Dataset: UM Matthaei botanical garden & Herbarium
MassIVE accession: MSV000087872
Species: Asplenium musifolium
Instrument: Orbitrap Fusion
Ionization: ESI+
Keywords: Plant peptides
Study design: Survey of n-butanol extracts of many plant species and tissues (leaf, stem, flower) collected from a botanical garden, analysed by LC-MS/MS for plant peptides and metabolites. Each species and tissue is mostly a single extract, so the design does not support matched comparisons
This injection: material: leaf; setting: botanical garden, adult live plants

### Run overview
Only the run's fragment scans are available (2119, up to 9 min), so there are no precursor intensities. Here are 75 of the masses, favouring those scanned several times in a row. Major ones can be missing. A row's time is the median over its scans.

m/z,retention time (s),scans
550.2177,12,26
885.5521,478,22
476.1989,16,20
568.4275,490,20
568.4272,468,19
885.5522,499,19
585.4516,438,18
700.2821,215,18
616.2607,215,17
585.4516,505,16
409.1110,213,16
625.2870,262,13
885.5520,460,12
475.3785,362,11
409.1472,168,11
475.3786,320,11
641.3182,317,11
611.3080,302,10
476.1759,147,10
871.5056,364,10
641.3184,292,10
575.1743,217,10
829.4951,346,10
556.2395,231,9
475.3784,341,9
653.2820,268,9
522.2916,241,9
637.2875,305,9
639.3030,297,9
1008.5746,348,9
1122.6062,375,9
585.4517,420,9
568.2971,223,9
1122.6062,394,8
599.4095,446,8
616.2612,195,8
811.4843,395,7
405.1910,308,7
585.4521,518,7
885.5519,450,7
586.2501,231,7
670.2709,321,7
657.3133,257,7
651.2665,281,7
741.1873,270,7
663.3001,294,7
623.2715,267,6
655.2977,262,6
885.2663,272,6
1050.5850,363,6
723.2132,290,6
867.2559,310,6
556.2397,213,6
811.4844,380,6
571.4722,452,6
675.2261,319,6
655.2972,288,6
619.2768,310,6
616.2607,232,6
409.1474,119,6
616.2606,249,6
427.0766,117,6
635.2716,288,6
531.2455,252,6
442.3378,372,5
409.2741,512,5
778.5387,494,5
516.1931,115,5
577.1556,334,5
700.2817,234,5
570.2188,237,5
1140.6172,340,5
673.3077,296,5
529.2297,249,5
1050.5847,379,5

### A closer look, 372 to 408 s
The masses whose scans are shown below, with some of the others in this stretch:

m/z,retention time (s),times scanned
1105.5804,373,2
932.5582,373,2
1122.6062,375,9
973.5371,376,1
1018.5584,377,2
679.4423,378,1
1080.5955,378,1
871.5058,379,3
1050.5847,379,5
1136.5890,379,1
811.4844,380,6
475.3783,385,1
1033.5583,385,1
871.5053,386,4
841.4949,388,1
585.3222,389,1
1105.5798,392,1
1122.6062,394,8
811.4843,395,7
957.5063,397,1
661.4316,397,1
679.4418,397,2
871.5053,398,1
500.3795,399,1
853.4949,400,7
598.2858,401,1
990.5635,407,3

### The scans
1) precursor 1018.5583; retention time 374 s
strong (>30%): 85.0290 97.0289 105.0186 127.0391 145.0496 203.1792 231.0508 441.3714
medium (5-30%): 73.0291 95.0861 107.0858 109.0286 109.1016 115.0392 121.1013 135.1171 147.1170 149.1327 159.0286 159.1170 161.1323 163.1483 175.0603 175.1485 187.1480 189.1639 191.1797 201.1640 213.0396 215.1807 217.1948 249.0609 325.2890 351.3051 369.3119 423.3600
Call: Likely formula C50H80O20 ([M+NH4]+, ion C50H84NO20+).
Fragment ions:
m/z 73.0291 C3H5O2+
m/z 85.0290 C4H5O2+
m/z 95.0861 C7H11+
m/z 97.0289 C5H5O2+
m/z 105.0186 C3H5O4+
m/z 107.0858 C8H11+
m/z 109.0286 C6H5O2+
m/z 109.1016 C8H13+
m/z 115.0392 C5H7O3+
m/z 121.1013 C9H13+
m/z 127.0391 C6H7O3+
m/z 135.1171 C10H15+
m/z 145.0496 C6H9O4+
m/z 147.1170 C11H15+
m/z 149.1327 C11H17+
m/z 159.0286 C6H7O5+
m/z 159.1170 C12H15+
m/z 161.1323 C12H17+
m/z 163.1483 C12H19+
m/z 175.0603 C7H11O5+
m/z 175.1485 C13H19+
m/z 187.1480 C14H19+
m/z 189.1639 C14H21+
m/z 191.1797 C14H23+
m/z 201.1640 C15H21+
m/z 203.1792 C15H23+
m/z 213.0396 C9H9O6+
m/z 217.1948 C16H25+
m/z 231.0508 C9H11O7+
m/z 249.0609 C9H13O8+
m/z 325.2890 C24H37+
m/z 351.3051 C26H39+

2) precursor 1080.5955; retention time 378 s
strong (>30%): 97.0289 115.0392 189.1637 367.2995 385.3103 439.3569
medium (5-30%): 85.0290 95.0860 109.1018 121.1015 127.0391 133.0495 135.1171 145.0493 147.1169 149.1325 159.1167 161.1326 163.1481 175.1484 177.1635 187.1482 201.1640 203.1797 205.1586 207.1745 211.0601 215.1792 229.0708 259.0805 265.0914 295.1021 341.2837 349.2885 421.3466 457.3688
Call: Likely formula C52H86O22 ([M+NH4]+, ion C52H90NO22+).
Fragment ions:
m/z 85.0290 C4H5O2+
m/z 95.0860 C7H11+
m/z 97.0289 C5H5O2+
m/z 109.1018 C8H13+
m/z 115.0392 C5H7O3+
m/z 121.1015 C9H13+
m/z 127.0391 C6H7O3+
m/z 133.0495 C5H9O4+
m/z 135.1171 C10H15+
m/z 145.0493 C6H9O4+
m/z 147.1169 C11H15+
m/z 149.1325 C11H17+
m/z 159.1167 C12H15+
m/z 161.1326 C12H17+
m/z 163.1481 C12H19+
m/z 175.1484 C13H19+
m/z 177.1635 C13H21+
m/z 187.1482 C14H19+
m/z 189.1637 C14H21+
m/z 201.1640 C15H21+
m/z 203.1797 C15H23+
m/z 205.1586 C14H21O+
m/z 207.1745 C14H23O+
m/z 211.0601 C10H11O5+
m/z 215.1792 C16H23+
m/z 229.0708 C10H13O6+
m/z 259.0805 C11H15O7+
m/z 265.0914 C10H17O8+
m/z 295.1021 C11H19O9+
m/z 341.2837 C24H37O+
m/z 349.2885 C26H37+
m/z 367.2995 C26H39O+
m/z 385.3103 C26H41O2+
m/z 421.3466 C30H45O+
m/z 439.3569 C30H47O2+
m/z 457.3688 C30H49O3+

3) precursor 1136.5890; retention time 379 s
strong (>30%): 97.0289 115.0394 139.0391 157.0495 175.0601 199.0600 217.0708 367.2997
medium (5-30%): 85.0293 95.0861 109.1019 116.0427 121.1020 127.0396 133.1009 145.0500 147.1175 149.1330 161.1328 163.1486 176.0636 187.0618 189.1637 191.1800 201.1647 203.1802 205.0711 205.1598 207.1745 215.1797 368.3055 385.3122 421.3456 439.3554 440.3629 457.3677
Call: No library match. No formula scored well. Low-mass fragments fit 163.1486 C12H19+, 161.1328 C12H17+, 157.0495 C7H9O4+, 149.1330 C11H17+, 145.0500 C6H9O4+, 139.0391 C7H7O3+, 133.1009 C10H13+, 115.0394 C5H7O3+, 97.0289 C5H5O2+, 95.0861 C7H11+.

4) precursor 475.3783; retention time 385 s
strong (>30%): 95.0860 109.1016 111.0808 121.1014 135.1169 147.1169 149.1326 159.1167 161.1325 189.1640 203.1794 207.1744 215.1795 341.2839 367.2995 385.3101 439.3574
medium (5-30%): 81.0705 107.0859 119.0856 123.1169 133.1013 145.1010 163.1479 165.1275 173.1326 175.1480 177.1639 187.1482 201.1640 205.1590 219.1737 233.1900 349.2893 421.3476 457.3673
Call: Level 3: related to the [M+H-H2O]+ ion of Protopanaxatriol, CC(C)=CCCC(C)(O)C1CCC2(C)C1C(O)CC1C3(C)CCC(O)C(C)(C)C3C(O)CC12C, with +O (+15.9949 Da). (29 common, 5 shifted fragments) That gives C30H51O4+. The link is tentative.
Fragment ions:
m/z 81.0705 C6H9+
m/z 95.0860 C7H11+
m/z 107.0859 C8H11+
m/z 109.1016 C8H13+
m/z 111.0808 C7H11O+
m/z 119.0856 C9H11+
m/z 121.1014 C9H13+
m/z 123.1169 C9H15+
m/z 133.1013 C10H13+
m/z 135.1169 C10H15+
m/z 145.1010 C11H13+
m/z 147.1169 C11H15+
m/z 149.1326 C11H17+
m/z 159.1167 C12H15+
m/z 161.1325 C12H17+
m/z 163.1479 C12H19+
m/z 165.1275 C11H17O+
m/z 173.1326 C13H17+
m/z 175.1480 C13H19+
m/z 177.1639 C13H21+
m/z 187.1482 C14H19+
m/z 189.1640 C14H21+
m/z 201.1640 C15H21+
m/z 203.1794 C15H23+
m/z 205.1590 C14H21O+
m/z 207.1744 C14H23O+
m/z 215.1795 C16H23+
m/z 219.1737 C15H23O+
m/z 233.1900 C16H25O+
m/z 421.3476 C30H45O+ (3 H2O lost)
m/z 439.3574 C30H47O2+ (2 H2O lost)
m/z 457.3673 C30H49O3+ (H2O lost)

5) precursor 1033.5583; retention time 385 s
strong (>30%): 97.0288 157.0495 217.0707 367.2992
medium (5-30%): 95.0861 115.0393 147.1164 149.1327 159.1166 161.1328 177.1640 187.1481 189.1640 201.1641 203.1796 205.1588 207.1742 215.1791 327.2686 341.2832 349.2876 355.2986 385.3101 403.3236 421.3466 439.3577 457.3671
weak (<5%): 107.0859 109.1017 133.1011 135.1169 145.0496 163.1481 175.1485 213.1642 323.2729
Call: Ion formula C51H85O21+; adduct and structure open. Class: Steroids and steroid derivatives.
Fragment ions:
m/z 95.0861 C7H11+
m/z 97.0288 C5H5O2+
m/z 107.0859 C8H11+
m/z 109.1017 C8H13+
m/z 115.0393 C5H7O3+
m/z 133.1011 C10H13+
m/z 135.1169 C10H15+
m/z 145.0496 C6H9O4+
m/z 147.1164 C11H15+
m/z 149.1327 C11H17+
m/z 157.0495 C7H9O4+
m/z 159.1166 C12H15+
m/z 161.1328 C12H17+
m/z 163.1481 C12H19+
m/z 175.1485 C13H19+
m/z 177.1640 C13H21+
m/z 187.1481 C14H19+
m/z 189.1640 C14H21+
m/z 201.1641 C15H21+
m/z 203.1796 C15H23+
m/z 205.1588 C14H21O+
m/z 207.1742 C14H23O+
m/z 213.1642 C16H21+
m/z 215.1791 C16H23+
m/z 217.0707 C9H13O6+
m/z 323.2729 C24H35+
m/z 327.2686 C23H35O+
m/z 341.2832 C24H37O+
m/z 367.2992 C26H39O+
m/z 385.3101 C26H41O2+
m/z 421.3466 C30H45O+
m/z 439.3577 C30H47O2+
m/z 457.3671 C30H49O3+

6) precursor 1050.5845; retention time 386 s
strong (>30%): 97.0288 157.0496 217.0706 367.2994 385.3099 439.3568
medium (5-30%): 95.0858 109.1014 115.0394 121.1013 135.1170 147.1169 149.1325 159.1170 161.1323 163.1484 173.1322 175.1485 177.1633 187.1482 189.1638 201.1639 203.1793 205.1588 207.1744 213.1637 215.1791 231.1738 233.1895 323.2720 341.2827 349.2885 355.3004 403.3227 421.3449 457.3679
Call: Likely formula C51H84O21 ([M+NH4]+, ion C51H88NO21+).
Fragment ions:
m/z 95.0858 C7H11+
m/z 97.0288 C5H5O2+
m/z 109.1014 C8H13+
m/z 115.0394 C5H7O3+
m/z 121.1013 C9H13+
m/z 135.1170 C10H15+
m/z 147.1169 C11H15+
m/z 149.1325 C11H17+
m/z 157.0496 C7H9O4+
m/z 159.1170 C12H15+
m/z 161.1323 C12H17+
m/z 163.1484 C12H19+
m/z 173.1322 C13H17+
m/z 175.1485 C13H19+
m/z 177.1633 C13H21+
m/z 187.1482 C14H19+
m/z 189.1638 C14H21+
m/z 201.1639 C15H21+
m/z 203.1793 C15H23+
m/z 205.1588 C14H21O+
m/z 207.1744 C14H23O+
m/z 213.1637 C16H21+
m/z 215.1791 C16H23+
m/z 217.0706 C9H13O6+
m/z 231.1738 C16H23O+
m/z 233.1895 C16H25O+
m/z 349.2885 C26H37+
m/z 355.3004 C25H39O+
m/z 367.2994 C26H39O+
m/z 385.3099 C26H41O2+
m/z 439.3568 C30H47O2+
m/z 457.3679 C30H49O3+

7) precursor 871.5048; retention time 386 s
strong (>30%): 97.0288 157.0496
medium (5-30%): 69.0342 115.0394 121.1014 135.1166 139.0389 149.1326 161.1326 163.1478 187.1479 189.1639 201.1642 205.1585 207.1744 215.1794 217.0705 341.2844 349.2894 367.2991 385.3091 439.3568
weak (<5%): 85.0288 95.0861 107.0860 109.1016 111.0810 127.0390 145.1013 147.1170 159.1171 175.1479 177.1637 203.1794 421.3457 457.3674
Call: [M+H]+ of C45H74O16; a weak lead is Agroastragaloside I, CC(=O)OC1C(O)COC(OC2CCC34CC35CCC3(C)C(C(C)CCC(O)C(C)(C)O)C(O)CC3(C)C5CC(OC3OC(CO)C(O)C(O)C3O)C4C2(C)C)C1OC(C)=O or something close to it.
Fragment ions:
m/z 69.0342 C4H5O+
m/z 95.0861 C7H11+
m/z 97.0288 C5H5O2+
m/z 109.1016 C8H13+
m/z 111.0810 C7H11O+
m/z 115.0394 C5H7O3+
m/z 121.1014 C9H13+
m/z 135.1166 C10H15+
m/z 139.0389 C7H7O3+
m/z 147.1170 C11H15+
m/z 149.1326 C11H17+
m/z 157.0496 C7H9O4+
m/z 159.1171 C12H15+
m/z 161.1326 C12H17+
m/z 163.1478 C12H19+
m/z 175.1479 C13H19+
m/z 177.1637 C13H21+
m/z 187.1479 C14H19+
m/z 189.1639 C14H21+
m/z 201.1642 C15H21+
m/z 203.1794 C15H23+
m/z 205.1585 C14H21O+
m/z 207.1744 C14H23O+
m/z 215.1794 C16H23+
m/z 217.0705 C9H13O6+
m/z 341.2844 C24H37O+
m/z 349.2894 C26H37+
m/z 367.2991 C26H39O+
m/z 439.3568 C30H47O2+
m/z 457.3674 C30H49O3+

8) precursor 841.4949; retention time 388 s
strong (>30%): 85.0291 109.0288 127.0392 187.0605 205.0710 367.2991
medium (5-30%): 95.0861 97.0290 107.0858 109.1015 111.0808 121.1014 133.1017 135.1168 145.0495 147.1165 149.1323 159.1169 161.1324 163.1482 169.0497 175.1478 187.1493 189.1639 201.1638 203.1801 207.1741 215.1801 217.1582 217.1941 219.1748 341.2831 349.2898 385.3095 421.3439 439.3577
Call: Ion formula C44H73O15+; adduct and structure open.
Fragment ions:
m/z 85.0291 C4H5O2+
m/z 95.0861 C7H11+
m/z 97.0290 C5H5O2+
m/z 107.0858 C8H11+
m/z 109.0288 C6H5O2+
m/z 109.1015 C8H13+
m/z 111.0808 C7H11O+
m/z 121.1014 C9H13+
m/z 127.0392 C6H7O3+
m/z 133.1017 C10H13+
m/z 135.1168 C10H15+
m/z 145.0495 C6H9O4+
m/z 147.1165 C11H15+
m/z 149.1323 C11H17+
m/z 159.1169 C12H15+
m/z 161.1324 C12H17+
m/z 163.1482 C12H19+
m/z 169.0497 C8H9O4+
m/z 175.1478 C13H19+
m/z 187.0605 C8H11O5+
m/z 187.1493 C14H19+
m/z 189.1639 C14H21+
m/z 201.1638 C15H21+
m/z 203.1801 C15H23+
m/z 205.0710 C8H13O6+
m/z 207.1741 C14H23O+
m/z 215.1801 C16H23+
m/z 217.1582 C15H21O+
m/z 219.1748 C15H23O+
m/z 349.2898 C26H37+
m/z 367.2991 C26H39O+
m/z 385.3095 C26H41O2+
m/z 439.3577 C30H47O2+

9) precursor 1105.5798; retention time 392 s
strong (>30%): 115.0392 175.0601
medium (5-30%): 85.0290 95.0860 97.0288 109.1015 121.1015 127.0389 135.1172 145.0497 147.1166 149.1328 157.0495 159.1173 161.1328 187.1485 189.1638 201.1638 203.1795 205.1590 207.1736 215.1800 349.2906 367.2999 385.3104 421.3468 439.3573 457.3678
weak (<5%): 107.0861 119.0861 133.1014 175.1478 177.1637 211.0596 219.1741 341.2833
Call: Ion formula C54H89O23+; adduct and structure open.
Fragment ions:
m/z 85.0290 C4H5O2+
m/z 95.0860 C7H11+
m/z 97.0288 C5H5O2+
m/z 107.0861 C8H11+
m/z 109.1015 C8H13+
m/z 115.0392 C5H7O3+
m/z 121.1015 C9H13+
m/z 127.0389 C6H7O3+
m/z 135.1172 C10H15+
m/z 145.0497 C6H9O4+
m/z 147.1166 C11H15+
m/z 149.1328 C11H17+
m/z 157.0495 C7H9O4+
m/z 159.1173 C12H15+
m/z 161.1328 C12H17+
m/z 175.0601 C7H11O5+
m/z 175.1478 C13H19+
m/z 177.1637 C13H21+
m/z 187.1485 C14H19+
m/z 189.1638 C14H21+
m/z 201.1638 C15H21+
m/z 203.1795 C15H23+
m/z 205.1590 C14H21O+
m/z 207.1736 C14H23O+
m/z 215.1800 C16H23+
m/z 341.2833 C24H37O+
m/z 367.2999 C26H39O+
m/z 385.3104 C26H41O2+
m/z 421.3468 C30H45O+
m/z 439.3573 C30H47O2+
m/z 457.3678 C30H49O3+

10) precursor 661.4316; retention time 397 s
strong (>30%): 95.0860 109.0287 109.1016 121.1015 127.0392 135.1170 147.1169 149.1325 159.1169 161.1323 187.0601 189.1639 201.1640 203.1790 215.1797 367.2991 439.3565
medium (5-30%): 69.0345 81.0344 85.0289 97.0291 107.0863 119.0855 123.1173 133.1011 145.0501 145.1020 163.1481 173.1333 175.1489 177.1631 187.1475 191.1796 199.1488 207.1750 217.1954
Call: Ion formula C38H61O9+; adduct and structure open.
Fragment ions:
m/z 69.0345 C4H5O+
m/z 81.0344 C5H5O+
m/z 85.0289 C4H5O2+
m/z 95.0860 C7H11+
m/z 97.0291 C5H5O2+
m/z 107.0863 C8H11+
m/z 109.0287 C6H5O2+
m/z 109.1016 C8H13+
m/z 119.0855 C9H11+
m/z 121.1015 C9H13+
m/z 123.1173 C9H15+
m/z 127.0392 C6H7O3+
m/z 133.1011 C10H13+
m/z 135.1170 C10H15+
m/z 145.0501 C6H9O4+
m/z 145.1020 C11H13+
m/z 147.1169 C11H15+
m/z 149.1325 C11H17+
m/z 159.1169 C12H15+
m/z 161.1323 C12H17+
m/z 163.1481 C12H19+
m/z 173.1333 C13H17+
m/z 175.1489 C13H19+
m/z 177.1631 C13H21+
m/z 187.0601 C8H11O5+
m/z 187.1475 C14H19+
m/z 189.1639 C14H21+
m/z 191.1796 C14H23+
m/z 199.1488 C15H19+
m/z 201.1640 C15H21+
m/z 203.1790 C15H23+
m/z 207.1750 C14H23O+
m/z 215.1797 C16H23+
m/z 217.1954 C16H25+
m/z 367.2991 C26H39O+
m/z 439.3565 C30H47O2+

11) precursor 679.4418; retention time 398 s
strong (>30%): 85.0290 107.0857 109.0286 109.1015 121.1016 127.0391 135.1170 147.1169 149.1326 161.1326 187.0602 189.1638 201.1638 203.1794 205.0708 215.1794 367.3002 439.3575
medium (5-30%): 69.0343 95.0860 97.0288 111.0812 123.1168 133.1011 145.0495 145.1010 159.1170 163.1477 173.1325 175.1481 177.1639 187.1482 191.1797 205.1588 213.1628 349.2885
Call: Ion formula C38H63O10+; adduct and structure open.
Fragment ions:
m/z 69.0343 C4H5O+
m/z 85.0290 C4H5O2+
m/z 95.0860 C7H11+
m/z 97.0288 C5H5O2+
m/z 107.0857 C8H11+
m/z 109.0286 C6H5O2+
m/z 109.1015 C8H13+
m/z 111.0812 C7H11O+
m/z 121.1016 C9H13+
m/z 123.1168 C9H15+
m/z 127.0391 C6H7O3+
m/z 133.1011 C10H13+
m/z 135.1170 C10H15+
m/z 145.0495 C6H9O4+
m/z 145.1010 C11H13+
m/z 147.1169 C11H15+
m/z 149.1326 C11H17+
m/z 159.1170 C12H15+
m/z 161.1326 C12H17+
m/z 163.1477 C12H19+
m/z 173.1325 C13H17+
m/z 175.1481 C13H19+
m/z 177.1639 C13H21+
m/z 187.0602 C8H11O5+
m/z 187.1482 C14H19+
m/z 189.1638 C14H21+
m/z 191.1797 C14H23+
m/z 201.1638 C15H21+
m/z 203.1794 C15H23+
m/z 205.0708 C8H13O6+
m/z 205.1588 C14H21O+
m/z 215.1794 C16H23+
m/z 349.2885 C26H37+
m/z 367.3002 C26H39O+
m/z 439.3575 C30H47O2+

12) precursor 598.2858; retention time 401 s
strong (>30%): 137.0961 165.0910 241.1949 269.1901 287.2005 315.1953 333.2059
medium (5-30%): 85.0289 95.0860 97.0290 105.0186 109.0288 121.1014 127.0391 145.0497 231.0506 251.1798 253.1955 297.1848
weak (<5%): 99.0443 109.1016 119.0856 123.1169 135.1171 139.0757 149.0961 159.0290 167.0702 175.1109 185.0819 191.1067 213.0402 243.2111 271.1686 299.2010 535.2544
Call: Likely formula C29H40O12 ([M+NH4]+, ion C29H44NO12+).
Fragment ions:
m/z 85.0289 C4H5O2+
m/z 95.0860 C7H11+
m/z 97.0290 C5H5O2+
m/z 105.0186 C3H5O4+
m/z 109.0288 C6H5O2+
m/z 121.1014 C9H13+
m/z 127.0391 C6H7O3+
m/z 137.0961 C9H13O+
m/z 145.0497 C6H9O4+
m/z 159.0290 C6H7O5+
m/z 165.0910 C10H13O2+
m/z 231.0506 C9H11O7+
m/z 241.1949 C18H25+
m/z 251.1798 C19H23+
m/z 253.1955 C19H25+
m/z 269.1901 C19H25O+
m/z 287.2005 C19H27O2+
m/z 297.1848 C20H25O2+
m/z 299.2010 C20H27O2+
m/z 315.1953 C20H27O3+
m/z 333.2059 C20H29O4+

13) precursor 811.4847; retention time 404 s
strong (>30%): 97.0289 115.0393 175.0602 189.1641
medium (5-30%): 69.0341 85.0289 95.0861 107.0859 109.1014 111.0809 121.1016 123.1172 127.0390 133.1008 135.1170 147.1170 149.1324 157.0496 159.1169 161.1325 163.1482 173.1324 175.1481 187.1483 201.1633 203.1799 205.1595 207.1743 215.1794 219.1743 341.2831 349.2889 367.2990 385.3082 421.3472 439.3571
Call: Likely formula C43H70O14 ([M+H]+, ion C43H71O14+).
Fragment ions:
m/z 69.0341 C4H5O+
m/z 85.0289 C4H5O2+
m/z 95.0861 C7H11+
m/z 97.0289 C5H5O2+
m/z 107.0859 C8H11+
m/z 109.1014 C8H13+
m/z 111.0809 C7H11O+
m/z 115.0393 C5H7O3+
m/z 121.1016 C9H13+
m/z 123.1172 C9H15+
m/z 127.0390 C6H7O3+
m/z 133.1008 C10H13+
m/z 135.1170 C10H15+
m/z 147.1170 C11H15+
m/z 149.1324 C11H17+
m/z 157.0496 C7H9O4+
m/z 159.1169 C12H15+
m/z 161.1325 C12H17+
m/z 163.1482 C12H19+
m/z 173.1324 C13H17+
m/z 175.0602 C7H11O5+
m/z 175.1481 C13H19+
m/z 187.1483 C14H19+
m/z 189.1641 C14H21+
m/z 201.1633 C15H21+
m/z 203.1799 C15H23+
m/z 205.1595 C14H21O+
m/z 207.1743 C14H23O+
m/z 215.1794 C16H23+
m/z 219.1743 C15H23O+
m/z 349.2889 C26H37+
m/z 367.2990 C26H39O+
m/z 421.3472 C30H45O+
m/z 439.3571 C30H47O2+

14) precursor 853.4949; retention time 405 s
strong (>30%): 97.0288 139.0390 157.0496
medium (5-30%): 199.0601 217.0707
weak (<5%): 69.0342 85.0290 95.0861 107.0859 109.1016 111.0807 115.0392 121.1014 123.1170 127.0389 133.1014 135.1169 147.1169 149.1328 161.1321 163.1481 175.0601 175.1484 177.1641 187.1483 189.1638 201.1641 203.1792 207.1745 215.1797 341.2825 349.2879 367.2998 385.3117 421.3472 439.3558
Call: Ion formula C45H73O15+; adduct and structure open.
Fragment ions:
m/z 69.0342 C4H5O+
m/z 97.0288 C5H5O2+
m/z 139.0390 C7H7O3+
m/z 157.0496 C7H9O4+
m/z 189.1638 C14H21+
m/z 199.0601 C9H11O5+
m/z 217.0707 C9H13O6+
m/z 367.2998 C26H39O+

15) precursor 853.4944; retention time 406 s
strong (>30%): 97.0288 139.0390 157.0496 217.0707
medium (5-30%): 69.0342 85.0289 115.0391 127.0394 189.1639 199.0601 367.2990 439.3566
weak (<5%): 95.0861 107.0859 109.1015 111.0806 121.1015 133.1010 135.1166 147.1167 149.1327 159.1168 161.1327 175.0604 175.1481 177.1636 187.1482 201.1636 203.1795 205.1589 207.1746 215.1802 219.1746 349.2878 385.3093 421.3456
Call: Ion formula C45H73O15+; adduct and structure open. Class: Steroids and steroid derivatives.
Fragment ions:
m/z 69.0342 C4H5O+
m/z 85.0289 C4H5O2+
m/z 97.0288 C5H5O2+
m/z 115.0391 C5H7O3+
m/z 127.0394 C6H7O3+
m/z 139.0390 C7H7O3+
m/z 157.0496 C7H9O4+
m/z 161.1327 C12H17+
m/z 189.1639 C14H21+
m/z 199.0601 C9H11O5+
m/z 203.1795 C15H23+
m/z 217.0707 C9H13O6+
m/z 367.2990 C26H39O+
m/z 439.3566 C30H47O2+

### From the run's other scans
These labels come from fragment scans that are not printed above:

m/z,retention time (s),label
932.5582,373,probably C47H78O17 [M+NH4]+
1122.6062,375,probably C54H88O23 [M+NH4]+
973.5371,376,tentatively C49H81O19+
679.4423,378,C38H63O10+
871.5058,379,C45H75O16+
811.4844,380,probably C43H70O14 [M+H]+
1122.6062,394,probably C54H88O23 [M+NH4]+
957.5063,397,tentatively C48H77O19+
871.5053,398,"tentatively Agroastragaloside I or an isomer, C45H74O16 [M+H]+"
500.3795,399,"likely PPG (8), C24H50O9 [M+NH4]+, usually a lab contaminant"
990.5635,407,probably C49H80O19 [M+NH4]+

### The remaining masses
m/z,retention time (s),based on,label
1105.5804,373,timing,probably [M+H]+ of the molecule that gives 1122.6062 (C54H88O23)
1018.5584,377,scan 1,probably C50H80O20 [M+NH4]+
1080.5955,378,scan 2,probably C52H86O22 [M+NH4]+
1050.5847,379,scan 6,probably C51H84O21 [M+NH4]+
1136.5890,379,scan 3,unknown
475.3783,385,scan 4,C30H51O4+
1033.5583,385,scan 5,C51H85O21+
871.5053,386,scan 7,"tentatively Agroastragaloside I or an isomer, C45H74O16 [M+H]+"
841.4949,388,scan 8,C44H73O15+
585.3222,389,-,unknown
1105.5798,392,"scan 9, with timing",probably [M+H]+ of the molecule that gives 1122.6062 (C54H88O23)
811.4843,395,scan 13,probably C43H70O14 [M+H]+
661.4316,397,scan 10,C38H61O9+
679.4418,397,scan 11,C38H63O10+
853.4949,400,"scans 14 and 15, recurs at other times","C45H73O15+ (perhaps background, or a peak's tail)"
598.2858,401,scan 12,probably C29H40O12 [M+NH4]+

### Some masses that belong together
- At 375 s, 2 masses probably come from one molecule, C54H88O23: 1122.6062 [M+NH4]+ and 1105.5804 [M+H]+.
- At 394 s, 2 masses probably come from one molecule, C54H88O23: 1122.6062 [M+NH4]+ and 1105.5798 [M+H]+.